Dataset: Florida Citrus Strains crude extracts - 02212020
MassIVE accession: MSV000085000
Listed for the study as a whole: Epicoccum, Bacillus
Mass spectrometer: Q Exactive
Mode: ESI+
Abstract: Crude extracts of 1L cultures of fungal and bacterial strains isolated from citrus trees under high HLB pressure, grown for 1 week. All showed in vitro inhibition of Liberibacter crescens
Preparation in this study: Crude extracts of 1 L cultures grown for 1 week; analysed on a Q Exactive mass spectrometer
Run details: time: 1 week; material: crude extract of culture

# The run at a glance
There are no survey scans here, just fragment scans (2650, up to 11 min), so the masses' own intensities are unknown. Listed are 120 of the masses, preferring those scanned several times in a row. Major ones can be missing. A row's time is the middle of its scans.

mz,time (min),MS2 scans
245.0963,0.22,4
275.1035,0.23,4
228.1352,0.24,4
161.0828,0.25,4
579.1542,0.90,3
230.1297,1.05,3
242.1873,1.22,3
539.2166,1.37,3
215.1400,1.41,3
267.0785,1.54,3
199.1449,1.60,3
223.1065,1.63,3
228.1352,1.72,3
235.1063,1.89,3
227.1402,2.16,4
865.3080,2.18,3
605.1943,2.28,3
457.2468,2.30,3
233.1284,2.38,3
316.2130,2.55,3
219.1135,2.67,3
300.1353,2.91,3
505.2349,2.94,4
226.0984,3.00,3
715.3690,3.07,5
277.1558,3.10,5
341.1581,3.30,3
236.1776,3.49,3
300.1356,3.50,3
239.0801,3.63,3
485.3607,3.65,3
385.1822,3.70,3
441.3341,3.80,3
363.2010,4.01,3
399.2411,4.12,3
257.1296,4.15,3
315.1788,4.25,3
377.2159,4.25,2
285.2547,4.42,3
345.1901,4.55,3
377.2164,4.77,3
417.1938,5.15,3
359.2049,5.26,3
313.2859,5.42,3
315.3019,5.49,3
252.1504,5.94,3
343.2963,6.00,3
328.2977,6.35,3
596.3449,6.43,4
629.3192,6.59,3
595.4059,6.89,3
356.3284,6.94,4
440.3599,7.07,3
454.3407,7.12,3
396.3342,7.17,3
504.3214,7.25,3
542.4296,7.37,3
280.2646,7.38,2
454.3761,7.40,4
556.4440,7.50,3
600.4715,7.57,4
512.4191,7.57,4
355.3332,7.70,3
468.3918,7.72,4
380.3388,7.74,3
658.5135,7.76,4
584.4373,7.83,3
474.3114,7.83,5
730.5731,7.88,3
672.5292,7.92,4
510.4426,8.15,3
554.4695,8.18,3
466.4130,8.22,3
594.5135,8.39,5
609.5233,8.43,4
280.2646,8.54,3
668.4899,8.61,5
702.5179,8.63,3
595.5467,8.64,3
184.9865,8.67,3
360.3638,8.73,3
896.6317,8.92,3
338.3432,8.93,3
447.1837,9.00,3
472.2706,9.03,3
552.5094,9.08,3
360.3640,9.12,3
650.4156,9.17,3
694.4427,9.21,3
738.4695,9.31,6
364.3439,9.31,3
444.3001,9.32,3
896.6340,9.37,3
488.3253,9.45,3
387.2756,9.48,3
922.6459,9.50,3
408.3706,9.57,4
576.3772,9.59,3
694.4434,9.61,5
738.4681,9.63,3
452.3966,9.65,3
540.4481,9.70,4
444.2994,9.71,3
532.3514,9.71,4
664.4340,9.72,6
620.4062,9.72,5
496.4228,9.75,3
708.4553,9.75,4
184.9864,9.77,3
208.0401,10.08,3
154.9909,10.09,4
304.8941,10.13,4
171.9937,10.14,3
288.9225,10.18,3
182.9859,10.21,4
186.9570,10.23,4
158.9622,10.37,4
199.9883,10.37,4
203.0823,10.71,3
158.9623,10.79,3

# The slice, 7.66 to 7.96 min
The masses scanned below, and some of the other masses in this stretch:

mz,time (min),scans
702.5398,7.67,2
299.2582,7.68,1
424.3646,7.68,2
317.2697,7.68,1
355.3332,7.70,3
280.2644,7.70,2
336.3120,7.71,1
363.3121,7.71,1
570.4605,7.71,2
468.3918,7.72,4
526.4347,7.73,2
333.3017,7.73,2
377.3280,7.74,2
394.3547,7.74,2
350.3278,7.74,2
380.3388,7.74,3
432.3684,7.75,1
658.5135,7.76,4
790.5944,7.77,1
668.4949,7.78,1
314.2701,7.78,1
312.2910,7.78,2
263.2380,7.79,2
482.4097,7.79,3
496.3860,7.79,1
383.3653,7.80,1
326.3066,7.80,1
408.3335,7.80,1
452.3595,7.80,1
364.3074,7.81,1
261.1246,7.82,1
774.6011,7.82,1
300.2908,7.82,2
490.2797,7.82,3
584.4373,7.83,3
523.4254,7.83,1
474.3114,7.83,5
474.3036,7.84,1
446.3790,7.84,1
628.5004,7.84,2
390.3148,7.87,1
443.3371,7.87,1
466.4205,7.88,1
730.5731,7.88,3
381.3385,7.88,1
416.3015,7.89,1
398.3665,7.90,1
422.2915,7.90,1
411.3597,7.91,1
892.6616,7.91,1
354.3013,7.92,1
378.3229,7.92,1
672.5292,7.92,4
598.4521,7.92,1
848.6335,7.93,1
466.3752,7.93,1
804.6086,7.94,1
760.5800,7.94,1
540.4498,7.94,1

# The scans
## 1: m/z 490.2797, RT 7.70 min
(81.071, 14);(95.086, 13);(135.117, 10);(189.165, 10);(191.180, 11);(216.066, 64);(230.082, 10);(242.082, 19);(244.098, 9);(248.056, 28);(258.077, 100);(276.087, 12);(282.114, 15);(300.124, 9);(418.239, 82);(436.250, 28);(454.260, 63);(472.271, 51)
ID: Likely formula C27H39NO7 ([M+H]+, ion C27H40NO7+).
Fragment ions:
  472.271 C27H38NO6+ loss of H2O
  454.260 C27H36NO5+ loss of 2 H2O
  436.250 C27H34NO4+ loss of 3 H2O
  418.239 C27H32NO3+
  300.124 C17H18NO4+ loss of C10H22O3
  258.077 C14H12NO4+
  248.056 C12H10NO5+
  244.098 C14H14NO3+
  242.082 C14H12NO3+
  230.082 C13H12NO3+
  216.066 C12H10NO3+
  191.180 C14H23+
  189.165 C14H21+
  135.117 C10H15+
  95.086 C7H11+
  81.071 C6H9+

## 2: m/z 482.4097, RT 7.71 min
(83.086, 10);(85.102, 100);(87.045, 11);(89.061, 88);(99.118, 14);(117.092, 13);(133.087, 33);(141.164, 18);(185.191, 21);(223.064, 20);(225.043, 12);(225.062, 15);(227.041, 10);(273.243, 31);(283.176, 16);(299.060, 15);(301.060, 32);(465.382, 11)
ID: Likely formula C25H52O7 ([M+NH4]+, ion C25H56NO7+).
Fragment ions:
  465.382 C25H53O7+ loss of NH3
  283.176 C12H27O7+ loss of C13H29N
  185.191 C12H25O+
  141.164 C10H21+
  117.092 C6H13O2+
  99.118 C7H15+
  87.045 C4H7O2+
  85.102 C6H13+
  83.086 C6H11+

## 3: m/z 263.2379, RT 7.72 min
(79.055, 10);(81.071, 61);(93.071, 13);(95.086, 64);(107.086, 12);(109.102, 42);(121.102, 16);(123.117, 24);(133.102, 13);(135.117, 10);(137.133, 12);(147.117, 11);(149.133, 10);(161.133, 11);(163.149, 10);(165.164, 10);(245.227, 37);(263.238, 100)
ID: The ion is C18H31O+.
Fragment ions:
  263.238 C18H31O+ (precursor)
  245.227 C18H29+ loss of H2O
  165.164 C12H21+ loss of C6H10O
  163.149 C12H19+ loss of C6H12O
  161.133 C12H17+ loss of C6H14O
  149.133 C11H17+ loss of C7H14O
  147.117 C11H15+ loss of C7H16O
  137.133 C10H17+ loss of C8H14O
  135.117 C10H15+ loss of C8H16O
  133.102 C10H13+ loss of C8H18O
  123.117 C9H15+ loss of C9H16O
  121.102 C9H13+ loss of C9H18O
  109.102 C8H13+ loss of C10H18O
  107.086 C8H11+ loss of C10H20O
  95.086 C7H11+ loss of C11H20O
  93.071 C7H9+ loss of C11H22O
  81.071 C6H9+ loss of C12H22O
  79.055 C6H7+ loss of C12H24O

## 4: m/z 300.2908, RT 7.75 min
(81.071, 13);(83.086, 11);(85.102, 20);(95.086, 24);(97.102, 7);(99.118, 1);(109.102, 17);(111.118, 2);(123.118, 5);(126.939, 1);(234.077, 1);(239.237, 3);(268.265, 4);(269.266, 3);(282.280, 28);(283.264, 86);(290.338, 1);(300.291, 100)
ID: [M+H]+ of C18H37NO2; probably Palmitoylethanolamide, CCCCCCCCCCCCCCCC(=O)NCCO or a near isomer. Likely class: Organonitrogen compounds.
Fragment ions:
  300.291 C18H38NO2+ (precursor)
  283.264 C18H35O2+ loss of NH3
  282.280 C18H36NO+ loss of H2O
  268.265 C17H34NO+ loss of CH4O
  123.118 C9H15+
  109.102 C8H13+
  97.102 C7H13+
  95.086 C7H11+
  85.102 C6H13+
  83.086 C6H11+
  81.071 C6H9+

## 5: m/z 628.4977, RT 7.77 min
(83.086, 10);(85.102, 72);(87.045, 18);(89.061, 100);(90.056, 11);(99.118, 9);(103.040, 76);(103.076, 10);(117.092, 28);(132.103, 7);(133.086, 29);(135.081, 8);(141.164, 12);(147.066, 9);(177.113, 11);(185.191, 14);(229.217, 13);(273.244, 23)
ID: By mass alone: 141.164 C10H21+, 135.081 C9H11O+, 133.086 C6H13O3+, 132.103 C6H14NO2+, 117.092 C6H13O2+, 103.076 C5H11O2+, 103.040 C4H7O3+, 99.118 C7H15+, 90.056 C3H8NO2+, 89.061 C4H9O2+, 87.045 C4H7O2+, 85.102 C6H13+, 83.086 C6H11+. No confident formula. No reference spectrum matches.

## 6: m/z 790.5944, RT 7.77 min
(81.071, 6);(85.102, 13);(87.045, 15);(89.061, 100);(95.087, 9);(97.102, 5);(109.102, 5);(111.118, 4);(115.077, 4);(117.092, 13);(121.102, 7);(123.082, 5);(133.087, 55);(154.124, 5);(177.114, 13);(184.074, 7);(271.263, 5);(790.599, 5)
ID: Likely formula C39H80O14 ([M+NH4]+, ion C39H84NO14+).
Candidates for C39H80O14 [M+NH4]+, with the chance of each:
  45% CCCCCCCCCCCCCOCCOCCOCCOCCOCCOCCOCCOCCOCCOCCOCCOCCOCCO
  5% CC(C)CCCCCCCCCCOCCOCCOCCOCCOCCOCCOCCOCCOCCOCCOCCOCCOCCO
  50% other
Fragment ions:
  790.599 C39H84NO14+ (precursor)
  177.114 C8H17O4+
  154.124 C9H16NO+
  133.087 C6H13O3+
  123.082 C8H11O+
  121.102 C9H13+
  117.092 C6H13O2+
  115.077 C6H11O2+
  111.118 C8H15+
  109.102 C8H13+
  97.102 C7H13+
  95.087 C7H11+
  89.061 C4H9O2+
  87.045 C4H7O2+
  85.102 C6H13+
  81.071 C6H9+

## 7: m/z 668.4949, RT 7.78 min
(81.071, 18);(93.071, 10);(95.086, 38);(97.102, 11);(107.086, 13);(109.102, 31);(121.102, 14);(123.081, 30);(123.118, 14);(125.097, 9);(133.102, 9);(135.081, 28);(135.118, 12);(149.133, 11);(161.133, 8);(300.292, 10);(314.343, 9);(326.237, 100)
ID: By mass alone: 161.133 C12H17+, 149.133 C11H17+, 135.118 C10H15+, 135.081 C9H11O+, 133.102 C10H13+, 125.097 C8H13O+, 123.118 C9H15+, 123.081 C8H11O+, 121.102 C9H13+, 109.102 C8H13+, 107.086 C8H11+, 97.102 C7H13+, 95.086 C7H11+, 93.071 C7H9+, 81.071 C6H9+. No confident formula. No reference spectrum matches.

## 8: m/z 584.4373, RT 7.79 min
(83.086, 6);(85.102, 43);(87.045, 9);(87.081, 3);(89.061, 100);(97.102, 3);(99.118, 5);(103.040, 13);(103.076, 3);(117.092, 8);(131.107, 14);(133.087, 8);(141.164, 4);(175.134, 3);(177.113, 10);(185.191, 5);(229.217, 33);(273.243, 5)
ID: Likely formula C29H58O10 ([M+NH4]+, ion C29H62NO10+).
Candidates for C29H58O10 [M+NH4]+, with the chance of each:
  17% CCCCCCCCCCCCOCCOCCOCCOCCOCCOCCOCCOCC(=O)OC
  14% CCCCCCCCCCOCCOCCOCCOCCOCCOCCOCCOCCC(=O)OCC
  69% other
Fragment ions:
  273.243 C16H33O3+
  229.217 C14H29O2+
  185.191 C12H25O+
  177.113 C8H17O4+
  141.164 C10H21+
  133.087 C6H13O3+
  131.107 C7H15O2+
  117.092 C6H13O2+
  103.040 C4H7O3+
  99.118 C7H15+
  89.061 C4H9O2+
  87.045 C4H7O2+
  85.102 C6H13+
  83.086 C6H11+

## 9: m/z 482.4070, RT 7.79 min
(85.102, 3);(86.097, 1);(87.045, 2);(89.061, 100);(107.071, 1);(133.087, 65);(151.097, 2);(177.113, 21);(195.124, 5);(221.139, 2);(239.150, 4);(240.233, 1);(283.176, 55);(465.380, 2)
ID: Likely formula C25H52O7 ([M+NH4]+, ion C25H56NO7+). Likely class: Organooxygen compounds.
Candidates for C25H52O7 [M+NH4]+, with the chance of each:
  27% CCCCCCCCCCCCCOCCOCCOCCOCCOCCOCCO
  8% CCCCCCCCCCCC(C)OCCOCCOCCOCCOCCOCCO (in silico)
  65% other
Fragment ions:
  283.176 C12H27O7+ loss of C13H29N
  239.150 C10H23O6+
  195.124 C8H19O5+

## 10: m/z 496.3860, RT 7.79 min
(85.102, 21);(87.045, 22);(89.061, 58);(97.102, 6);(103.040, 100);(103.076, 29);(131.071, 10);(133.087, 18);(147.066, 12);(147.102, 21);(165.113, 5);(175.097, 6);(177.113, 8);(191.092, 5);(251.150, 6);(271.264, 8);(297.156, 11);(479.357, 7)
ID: Likely formula C25H50O8 ([M+NH4]+, ion C25H54NO8+). Likely class: Carboxylic acids and derivatives.
Candidates for C25H50O8 [M+NH4]+, with the chance of each:
  28% CCCCCCCCCCCCCOCCOCCOCCOCCOCCOCC(=O)O
  72% other
Fragment ions:
  297.156 C12H25O8+ loss of C13H29N
  271.264 C17H35O2+
  251.150 C11H23O6+
  191.092 C8H15O5+
  177.113 C8H17O4+
  175.097 C8H15O4+
  165.113 C7H17O4+
  147.102 C7H15O3+
  147.066 C6H11O4+
  133.087 C6H13O3+
  131.071 C6H11O3+
  103.076 C5H11O2+
  103.040 C4H7O3+
  97.102 C7H13+
  89.061 C4H9O2+
  87.045 C4H7O2+
  85.102 C6H13+

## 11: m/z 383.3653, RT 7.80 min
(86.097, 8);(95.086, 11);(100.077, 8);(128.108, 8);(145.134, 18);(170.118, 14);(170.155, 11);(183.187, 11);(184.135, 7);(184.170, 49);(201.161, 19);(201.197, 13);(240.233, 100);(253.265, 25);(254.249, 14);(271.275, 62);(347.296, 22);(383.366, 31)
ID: Candidate ion formulas, none certain: C23H47N2O2+, score 0.52. Top candidate: [M+H]+ of C23H46N2O2. If C23H47N2O2+: peaks explained: 271.275 C16H35N2O+, 254.249 C16H32NO+, 253.265 C16H33N2+, 240.233 C15H30NO+, 201.197 C11H25N2O+, 201.161 C10H21N2O2+, 184.170 C11H22NO+, 184.135 C10H18NO2+, 183.187 C11H23N2+, 170.155 C10H20NO+, 170.118 C9H16NO2+, 145.134 C7H17N2O+, 128.108 C7H14NO+, 100.077 C5H10NO+, 95.086 C7H11+, 86.097 C5H12N+. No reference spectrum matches.

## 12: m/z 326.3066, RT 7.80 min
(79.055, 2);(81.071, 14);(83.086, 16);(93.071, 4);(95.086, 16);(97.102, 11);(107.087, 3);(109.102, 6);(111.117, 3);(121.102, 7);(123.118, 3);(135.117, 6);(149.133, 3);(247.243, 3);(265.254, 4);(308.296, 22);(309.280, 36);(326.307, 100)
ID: A weak lead: NAE 18:1, C20H39NO2, [M+H]+.
Fragment ions:
  326.307 C20H40NO2+ (precursor)
  309.280 C20H37O2+ loss of NH3
  308.296 C20H38NO+ loss of H2O
  265.254 C18H33O+ loss of C2H7NO
  247.243 C18H31+
  149.133 C11H17+
  135.117 C10H15+
  123.118 C9H15+
  121.102 C9H13+
  111.117 C8H15+
  109.102 C8H13+
  107.087 C8H11+
  97.102 C7H13+
  95.086 C7H11+
  93.071 C7H9+
  83.086 C6H11+
  81.071 C6H9+
  79.055 C6H7+

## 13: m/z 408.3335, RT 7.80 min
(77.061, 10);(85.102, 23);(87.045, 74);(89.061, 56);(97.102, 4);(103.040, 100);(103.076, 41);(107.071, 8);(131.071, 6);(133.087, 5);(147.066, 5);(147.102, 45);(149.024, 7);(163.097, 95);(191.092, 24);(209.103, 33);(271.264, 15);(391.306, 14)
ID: Tentatively 2-[2-[2-(2-tridecoxyethoxy)ethoxy]ethoxy]acetic acid, CCCCCCCCCCCCCOCCOCCOCCOCC(=O)O or a related isomer (C21H42O6, [M+NH4]+).
Fragment ions:
  271.264 C17H35O2+ loss of C4H11NO4
  209.103 C8H17O6+ loss of C13H29N
  191.092 C8H15O5+
  163.097 C7H15O4+
  147.102 C7H15O3+
  147.066 C6H11O4+
  131.071 C6H11O3+
  107.071 C4H11O3+
  103.076 C5H11O2+
  103.040 C4H7O3+
  87.045 C4H7O2+
  85.102 C6H13+
  77.061 C3H9O2+

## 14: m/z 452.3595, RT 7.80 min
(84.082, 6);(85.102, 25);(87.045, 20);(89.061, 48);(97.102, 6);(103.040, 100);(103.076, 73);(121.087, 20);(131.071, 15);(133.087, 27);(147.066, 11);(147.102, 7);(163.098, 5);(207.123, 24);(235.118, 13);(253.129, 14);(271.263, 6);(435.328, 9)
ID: Likely formula C23H46O7 ([M+NH4]+, ion C23H50NO7+). Likely class: Carboxylic acids and derivatives.
Fragment ions:
  253.129 C10H21O7+ loss of C13H29N
  235.118 C10H19O6+
  207.123 C9H19O5+
  163.098 C7H15O4+
  147.102 C7H15O3+
  147.066 C6H11O4+
  133.087 C6H13O3+
  131.071 C6H11O3+
  121.087 C5H13O3+
  103.076 C5H11O2+
  103.040 C4H7O3+
  97.102 C7H13+
  89.061 C4H9O2+
  87.045 C4H7O2+
  85.102 C6H13+

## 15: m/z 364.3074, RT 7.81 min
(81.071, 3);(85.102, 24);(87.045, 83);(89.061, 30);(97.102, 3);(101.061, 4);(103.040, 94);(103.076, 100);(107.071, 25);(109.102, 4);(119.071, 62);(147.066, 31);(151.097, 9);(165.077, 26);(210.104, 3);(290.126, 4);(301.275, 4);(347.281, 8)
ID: Likely formula C19H38O5 ([M+NH4]+, ion C19H42NO5+).
Candidates for C19H38O5 [M+NH4]+, with the chance of each:
  36% 2-[2-(2-tridecoxyethoxy)ethoxy]acetic acid, CCCCCCCCCCCCCOCCOCCOCC(=O)O
  64% other
Fragment ions:
  347.281 C19H39O5+ loss of NH3
  165.077 C6H13O5+ loss of C13H29N
  151.097 C6H15O4+
  147.066 C6H11O4+
  119.071 C5H11O3+
  107.071 C4H11O3+
  103.076 C5H11O2+
  103.040 C4H7O3+
  101.061 C5H9O2+
  87.045 C4H7O2+
  85.102 C6H13+

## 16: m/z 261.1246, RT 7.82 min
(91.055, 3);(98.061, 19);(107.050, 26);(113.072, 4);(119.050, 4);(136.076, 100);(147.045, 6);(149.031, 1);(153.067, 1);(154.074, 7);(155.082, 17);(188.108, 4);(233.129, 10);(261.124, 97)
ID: [M+H]+ of cyclo(tyrosyl-prolyl) (C14H16N2O3); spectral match. O=C1NC(Cc2ccc(O)cc2)C(=O)N2CCCC12. (Organic acids and derivatives / Carboxylic acids and derivatives).
Fragment ions:
  261.124 C14H17N2O3+ (precursor)
  233.129 C13H17N2O2+ loss of CO
  188.108 C12H14NO+ loss of C2H3NO2
  155.082 C7H11N2O2+ loss of C7H6O
  147.045 C9H7O2+ loss of C5H10N2O
  136.076 C8H10NO+ tyrosine immonium
  119.050 C8H7O+ loss of C6H10N2O2
  113.072 C5H9N2O+ loss of C9H8O2
  107.050 C7H7O+ hydroxybenzyl
  98.061 C5H8NO+ loss of C9H9NO2

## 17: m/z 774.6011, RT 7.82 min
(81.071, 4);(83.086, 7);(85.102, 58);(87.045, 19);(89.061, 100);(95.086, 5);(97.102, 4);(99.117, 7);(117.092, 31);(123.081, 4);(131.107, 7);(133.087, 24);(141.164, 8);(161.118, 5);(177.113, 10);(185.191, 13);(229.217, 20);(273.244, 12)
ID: By mass alone: 141.164 C10H21+, 133.087 C6H13O3+, 131.107 C7H15O2+, 117.092 C6H13O2+, 99.117 C7H15+, 89.061 C4H9O2+, 87.045 C4H7O2+, 85.102 C6H13+, 83.086 C6H11+. No confident formula. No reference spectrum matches.

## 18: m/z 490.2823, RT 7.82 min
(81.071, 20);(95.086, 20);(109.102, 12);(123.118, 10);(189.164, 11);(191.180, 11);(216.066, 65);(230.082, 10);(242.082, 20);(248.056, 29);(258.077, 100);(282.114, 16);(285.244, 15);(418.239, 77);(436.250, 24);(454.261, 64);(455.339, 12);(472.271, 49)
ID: The ion is C27H40NO7+.
Fragment ions:
  472.271 C27H38NO6+ loss of H2O
  454.261 C27H36NO5+ loss of 2 H2O
  436.250 C27H34NO4+ loss of 3 H2O
  418.239 C27H32NO3+
  285.244 C17H33O3+
  258.077 C14H12NO4+
  248.056 C12H10NO5+
  242.082 C14H12NO3+
  230.082 C13H12NO3+
  216.066 C12H10NO3+
  191.180 C14H23+
  189.164 C14H21+
  123.118 C9H15+
  109.102 C8H13+
  95.086 C7H11+
  81.071 C6H9+

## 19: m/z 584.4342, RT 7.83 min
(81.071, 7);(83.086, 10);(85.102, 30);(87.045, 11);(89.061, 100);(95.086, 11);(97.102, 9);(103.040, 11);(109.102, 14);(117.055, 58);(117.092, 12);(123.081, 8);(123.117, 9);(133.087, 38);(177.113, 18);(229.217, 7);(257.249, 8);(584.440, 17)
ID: By mass alone: 133.087 C6H13O3+, 123.117 C9H15+, 123.081 C8H11O+, 117.092 C6H13O2+, 117.055 C5H9O3+, 109.102 C8H13+, 103.040 C4H7O3+, 97.102 C7H13+, 95.086 C7H11+, 89.061 C4H9O2+, 87.045 C4H7O2+, 85.102 C6H13+, 83.086 C6H11+, 81.071 C6H9+. No confident formula. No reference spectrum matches.

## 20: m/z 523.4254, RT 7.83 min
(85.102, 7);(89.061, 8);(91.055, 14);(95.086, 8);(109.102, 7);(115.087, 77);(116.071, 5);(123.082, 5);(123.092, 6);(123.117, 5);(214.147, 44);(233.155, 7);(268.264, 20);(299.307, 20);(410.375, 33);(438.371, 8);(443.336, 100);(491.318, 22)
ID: By mass alone: 123.117 C9H15+, 123.092 C7H11N2+, 116.071 C5H10NO2+, 115.087 C5H11N2O+, 109.102 C8H13+, 95.086 C7H11+, 91.055 C7H7+, 89.061 C4H9O2+, 85.102 C6H13+. No confident formula. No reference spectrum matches.

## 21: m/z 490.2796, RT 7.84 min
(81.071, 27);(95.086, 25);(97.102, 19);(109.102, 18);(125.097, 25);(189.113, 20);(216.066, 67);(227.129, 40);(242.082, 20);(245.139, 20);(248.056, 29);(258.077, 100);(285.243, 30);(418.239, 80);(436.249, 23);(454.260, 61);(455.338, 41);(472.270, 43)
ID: Likely formula C27H39NO7 ([M+H]+, ion C27H40NO7+).
Fragment ions:
  472.270 C27H38NO6+ loss of H2O
  454.260 C27H36NO5+ loss of 2 H2O
  436.249 C27H34NO4+ loss of 3 H2O
  418.239 C27H32NO3+
  285.243 C17H33O3+
  258.077 C14H12NO4+
  248.056 C12H10NO5+
  245.139 C12H21O5+
  242.082 C14H12NO3+
  227.129 C12H19O4+
  216.066 C12H10NO3+
  189.113 C9H17O4+
  125.097 C8H13O+
  109.102 C8H13+
  97.102 C7H13+
  95.086 C7H11+
  81.071 C6H9+

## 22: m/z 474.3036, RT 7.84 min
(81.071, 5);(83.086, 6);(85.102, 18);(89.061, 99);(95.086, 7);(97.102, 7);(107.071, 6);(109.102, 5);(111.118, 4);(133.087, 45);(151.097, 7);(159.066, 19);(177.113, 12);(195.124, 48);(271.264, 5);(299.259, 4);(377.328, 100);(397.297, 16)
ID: By mass alone: 133.087 C6H13O3+, 107.071 C4H11O3+, 97.102 C7H13+, 95.086 C7H11+, 89.061 C4H9O2+, 85.102 C6H13+, 83.086 C6H11+, 81.071 C6H9+. No confident formula. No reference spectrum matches.

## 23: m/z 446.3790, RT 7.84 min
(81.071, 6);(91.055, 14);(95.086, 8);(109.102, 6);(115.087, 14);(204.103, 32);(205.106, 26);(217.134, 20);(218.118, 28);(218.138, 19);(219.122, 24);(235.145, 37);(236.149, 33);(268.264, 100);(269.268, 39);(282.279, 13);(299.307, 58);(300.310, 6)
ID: By mass alone: 115.087 C5H11N2O+, 109.102 C8H13+, 95.086 C7H11+, 91.055 C7H7+, 81.071 C6H9+. No confident formula. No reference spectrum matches.

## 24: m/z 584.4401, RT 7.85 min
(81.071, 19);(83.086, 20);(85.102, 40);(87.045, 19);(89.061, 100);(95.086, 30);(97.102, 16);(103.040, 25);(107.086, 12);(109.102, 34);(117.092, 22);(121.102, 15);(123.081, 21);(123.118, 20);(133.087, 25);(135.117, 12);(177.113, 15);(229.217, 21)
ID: Likely formula C29H58O10 ([M+NH4]+, ion C29H62NO10+). This scan alone may not settle the call.
Candidates for C29H58O10 [M+NH4]+, with the chance of each:
  15% CCCCCCCCCCCCOCCOCCOCCOCCOCCOCCOCCOCC(=O)OC
  11% CCCCCCCCCCOCCOCCOCCOCCOCCOCCOCCOCCC(=O)OCC
  74% other
Fragment ions:
  229.217 C14H29O2+
  177.113 C8H17O4+
  135.117 C10H15+
  133.087 C6H13O3+
  123.118 C9H15+
  123.081 C8H11O+
  121.102 C9H13+
  117.092 C6H13O2+
  109.102 C8H13+
  107.086 C8H11+
  103.040 C4H7O3+
  97.102 C7H13+
  95.086 C7H11+
  89.061 C4H9O2+
  87.045 C4H7O2+
  85.102 C6H13+
  83.086 C6H11+
  81.071 C6H9+

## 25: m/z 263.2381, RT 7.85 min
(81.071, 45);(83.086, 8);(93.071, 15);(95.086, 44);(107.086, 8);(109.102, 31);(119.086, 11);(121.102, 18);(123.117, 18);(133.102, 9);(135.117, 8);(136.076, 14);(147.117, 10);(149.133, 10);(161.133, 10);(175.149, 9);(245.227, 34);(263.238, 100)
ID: The ion is C18H31O+. Likely class: Fatty Acyls.
Fragment ions:
  263.238 C18H31O+ (precursor)
  245.227 C18H29+ loss of H2O
  175.149 C13H19+ loss of C5H12O
  161.133 C12H17+ loss of C6H14O
  149.133 C11H17+ loss of C7H14O
  147.117 C11H15+ loss of C7H16O
  135.117 C10H15+ loss of C8H16O
  133.102 C10H13+ loss of C8H18O
  123.117 C9H15+ loss of C9H16O
  121.102 C9H13+ loss of C9H18O
  119.086 C9H11+ loss of C9H20O
  109.102 C8H13+ loss of C10H18O
  107.086 C8H11+ loss of C10H20O
  95.086 C7H11+ loss of C11H20O
  93.071 C7H9+ loss of C11H22O
  83.086 C6H11+ loss of C12H20O
  81.071 C6H9+ loss of C12H22O

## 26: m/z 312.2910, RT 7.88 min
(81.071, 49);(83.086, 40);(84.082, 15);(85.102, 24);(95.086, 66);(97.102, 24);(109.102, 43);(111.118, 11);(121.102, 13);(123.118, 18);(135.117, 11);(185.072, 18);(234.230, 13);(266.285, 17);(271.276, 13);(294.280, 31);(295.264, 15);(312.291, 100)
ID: The ion is C19H38NO2+.
Fragment ions:
  312.291 C19H38NO2+ (precursor)
  294.280 C19H36NO+ loss of H2O
  266.285 C18H36N+ loss of CH2O2
  135.117 C10H15+
  123.118 C9H15+ loss of C10H23NO2
  121.102 C9H13+
  111.118 C8H15+
  109.102 C8H13+
  97.102 C7H13+
  95.086 C7H11+
  85.102 C6H13+
  84.082 C5H10N+
  83.086 C6H11+
  81.071 C6H9+

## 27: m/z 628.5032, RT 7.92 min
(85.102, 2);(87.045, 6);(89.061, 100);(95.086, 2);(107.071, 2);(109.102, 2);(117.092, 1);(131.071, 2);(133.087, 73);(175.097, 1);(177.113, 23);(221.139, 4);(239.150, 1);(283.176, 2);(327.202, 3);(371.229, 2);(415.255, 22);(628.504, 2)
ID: Likely formula C32H66O10 ([M+NH4]+, ion C32H70NO10+).
Candidates for C32H66O10 [M+NH4]+, with the chance of each:
  50% CCCCCCCCCCCCCCOCCOCCOCCOCCOCCOCCOCCOCCOCCO
  50% other
Fragment ions:
  628.504 C32H70NO10+ (precursor)
  415.255 C18H39O10+
  221.139 C10H21O5+
  177.113 C8H17O4+
  133.087 C6H13O3+
  89.061 C4H9O2+
  87.045 C4H7O2+

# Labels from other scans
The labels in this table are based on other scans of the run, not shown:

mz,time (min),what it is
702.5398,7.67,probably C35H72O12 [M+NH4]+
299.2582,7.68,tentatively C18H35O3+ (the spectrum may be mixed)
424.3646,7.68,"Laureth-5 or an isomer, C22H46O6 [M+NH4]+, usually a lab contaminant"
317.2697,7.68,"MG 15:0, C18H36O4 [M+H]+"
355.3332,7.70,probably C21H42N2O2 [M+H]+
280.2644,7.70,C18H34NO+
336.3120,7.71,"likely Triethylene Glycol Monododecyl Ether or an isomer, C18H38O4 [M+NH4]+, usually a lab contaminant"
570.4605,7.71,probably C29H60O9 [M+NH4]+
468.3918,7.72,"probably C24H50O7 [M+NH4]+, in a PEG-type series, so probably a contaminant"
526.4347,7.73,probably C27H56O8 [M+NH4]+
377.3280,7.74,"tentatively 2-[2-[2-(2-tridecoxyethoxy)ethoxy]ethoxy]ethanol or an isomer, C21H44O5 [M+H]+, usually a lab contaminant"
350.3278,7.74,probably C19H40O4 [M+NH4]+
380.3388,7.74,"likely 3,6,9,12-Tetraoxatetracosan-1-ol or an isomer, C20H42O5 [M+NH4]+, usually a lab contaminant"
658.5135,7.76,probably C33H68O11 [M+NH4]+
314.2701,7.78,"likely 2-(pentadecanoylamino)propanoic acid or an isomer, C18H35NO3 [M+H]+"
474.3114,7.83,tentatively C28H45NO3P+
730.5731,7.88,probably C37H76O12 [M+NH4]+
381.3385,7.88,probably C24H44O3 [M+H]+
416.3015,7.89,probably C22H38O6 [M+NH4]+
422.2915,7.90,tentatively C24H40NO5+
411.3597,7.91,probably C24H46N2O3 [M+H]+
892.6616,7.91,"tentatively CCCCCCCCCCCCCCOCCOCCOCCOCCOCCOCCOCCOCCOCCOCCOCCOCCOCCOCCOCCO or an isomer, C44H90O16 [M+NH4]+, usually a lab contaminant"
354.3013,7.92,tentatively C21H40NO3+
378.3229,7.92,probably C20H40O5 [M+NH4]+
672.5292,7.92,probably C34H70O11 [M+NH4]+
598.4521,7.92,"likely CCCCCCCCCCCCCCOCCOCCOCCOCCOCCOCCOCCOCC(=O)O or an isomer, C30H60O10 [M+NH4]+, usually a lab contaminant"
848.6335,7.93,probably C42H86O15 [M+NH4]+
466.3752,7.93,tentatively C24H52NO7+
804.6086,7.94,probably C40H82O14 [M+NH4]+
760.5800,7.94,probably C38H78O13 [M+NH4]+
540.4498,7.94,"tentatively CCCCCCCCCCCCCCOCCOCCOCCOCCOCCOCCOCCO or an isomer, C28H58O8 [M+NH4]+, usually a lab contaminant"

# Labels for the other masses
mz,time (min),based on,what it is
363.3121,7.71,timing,"probably [M+H]+ of the molecule that gives 380.3388 (likely 3,6,9,12-Tetraoxatetracosan-1-ol or an isomer), usually a lab contaminant"
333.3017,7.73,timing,probably [M+H]+ of the molecule that gives 350.3278 (C19H40O4)
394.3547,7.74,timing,"probably [M+NH4]+ of the molecule that gives 377.3280 (C21H44O5), usually a lab contaminant"
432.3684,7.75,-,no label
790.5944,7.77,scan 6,probably C39H80O14 [M+NH4]+
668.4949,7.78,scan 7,no label
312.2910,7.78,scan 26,C19H38NO2+
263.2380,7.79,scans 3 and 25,C18H31O+
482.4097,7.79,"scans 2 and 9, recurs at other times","probably C25H52O7 [M+NH4]+ (perhaps background, or a peak's tail)"
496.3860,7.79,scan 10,probably C25H50O8 [M+NH4]+
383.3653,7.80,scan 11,no label
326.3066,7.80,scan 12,"tentatively NAE 18:1, C20H39NO2 [M+H]+"
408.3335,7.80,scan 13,"tentatively 2-[2-[2-(2-tridecoxyethoxy)ethoxy]ethoxy]acetic acid or an isomer, C21H42O6 [M+NH4]+, usually a lab contaminant"
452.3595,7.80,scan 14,probably C23H46O7 [M+NH4]+
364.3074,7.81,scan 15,probably C19H38O5 [M+NH4]+
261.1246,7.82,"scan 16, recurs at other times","putatively cyclo(tyrosyl-prolyl), C14H16N2O3 [M+H]+ (perhaps background, or a peak's tail)"
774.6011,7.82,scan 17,no label
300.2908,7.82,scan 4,"likely Palmitoylethanolamide or an isomer, C18H37NO2 [M+H]+"
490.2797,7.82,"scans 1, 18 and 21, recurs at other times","probably C27H39NO7 [M+H]+ (perhaps background, or a peak's tail)"
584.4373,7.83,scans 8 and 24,probably C29H58O10 [M+NH4]+
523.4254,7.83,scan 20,no label
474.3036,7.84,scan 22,no label
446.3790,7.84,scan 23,no label
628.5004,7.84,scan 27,probably C32H66O10 [M+NH4]+
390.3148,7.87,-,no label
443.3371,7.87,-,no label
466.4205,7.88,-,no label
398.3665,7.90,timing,probably [M+NH4]+ of the molecule that gives 381.3385 (C24H44O3)

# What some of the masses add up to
- At 7.74 min, 2 masses probably come from one molecule, tentatively 2-[2-[2-(2-tridecoxyethoxy)ethoxy]ethoxy]ethanol or an isomer (C21H44O5), usually a lab contaminant: 377.3280 [M+H]+ and 394.3547 [M+NH4]+.
- At 7.74 min, 2 masses probably come from one molecule, C19H40O4: 350.3278 [M+NH4]+ and 333.3017 [M+H]+.
- At 7.74 min, 2 masses probably come from one molecule, likely 3,6,9,12-Tetraoxatetracosan-1-ol or an isomer (C20H42O5), usually a lab contaminant: 380.3388 [M+NH4]+ and 363.3121 [M+H]+.
- At 7.88 min, 2 masses probably come from one molecule, C24H44O3: 381.3385 [M+H]+ and 398.3665 [M+NH4]+.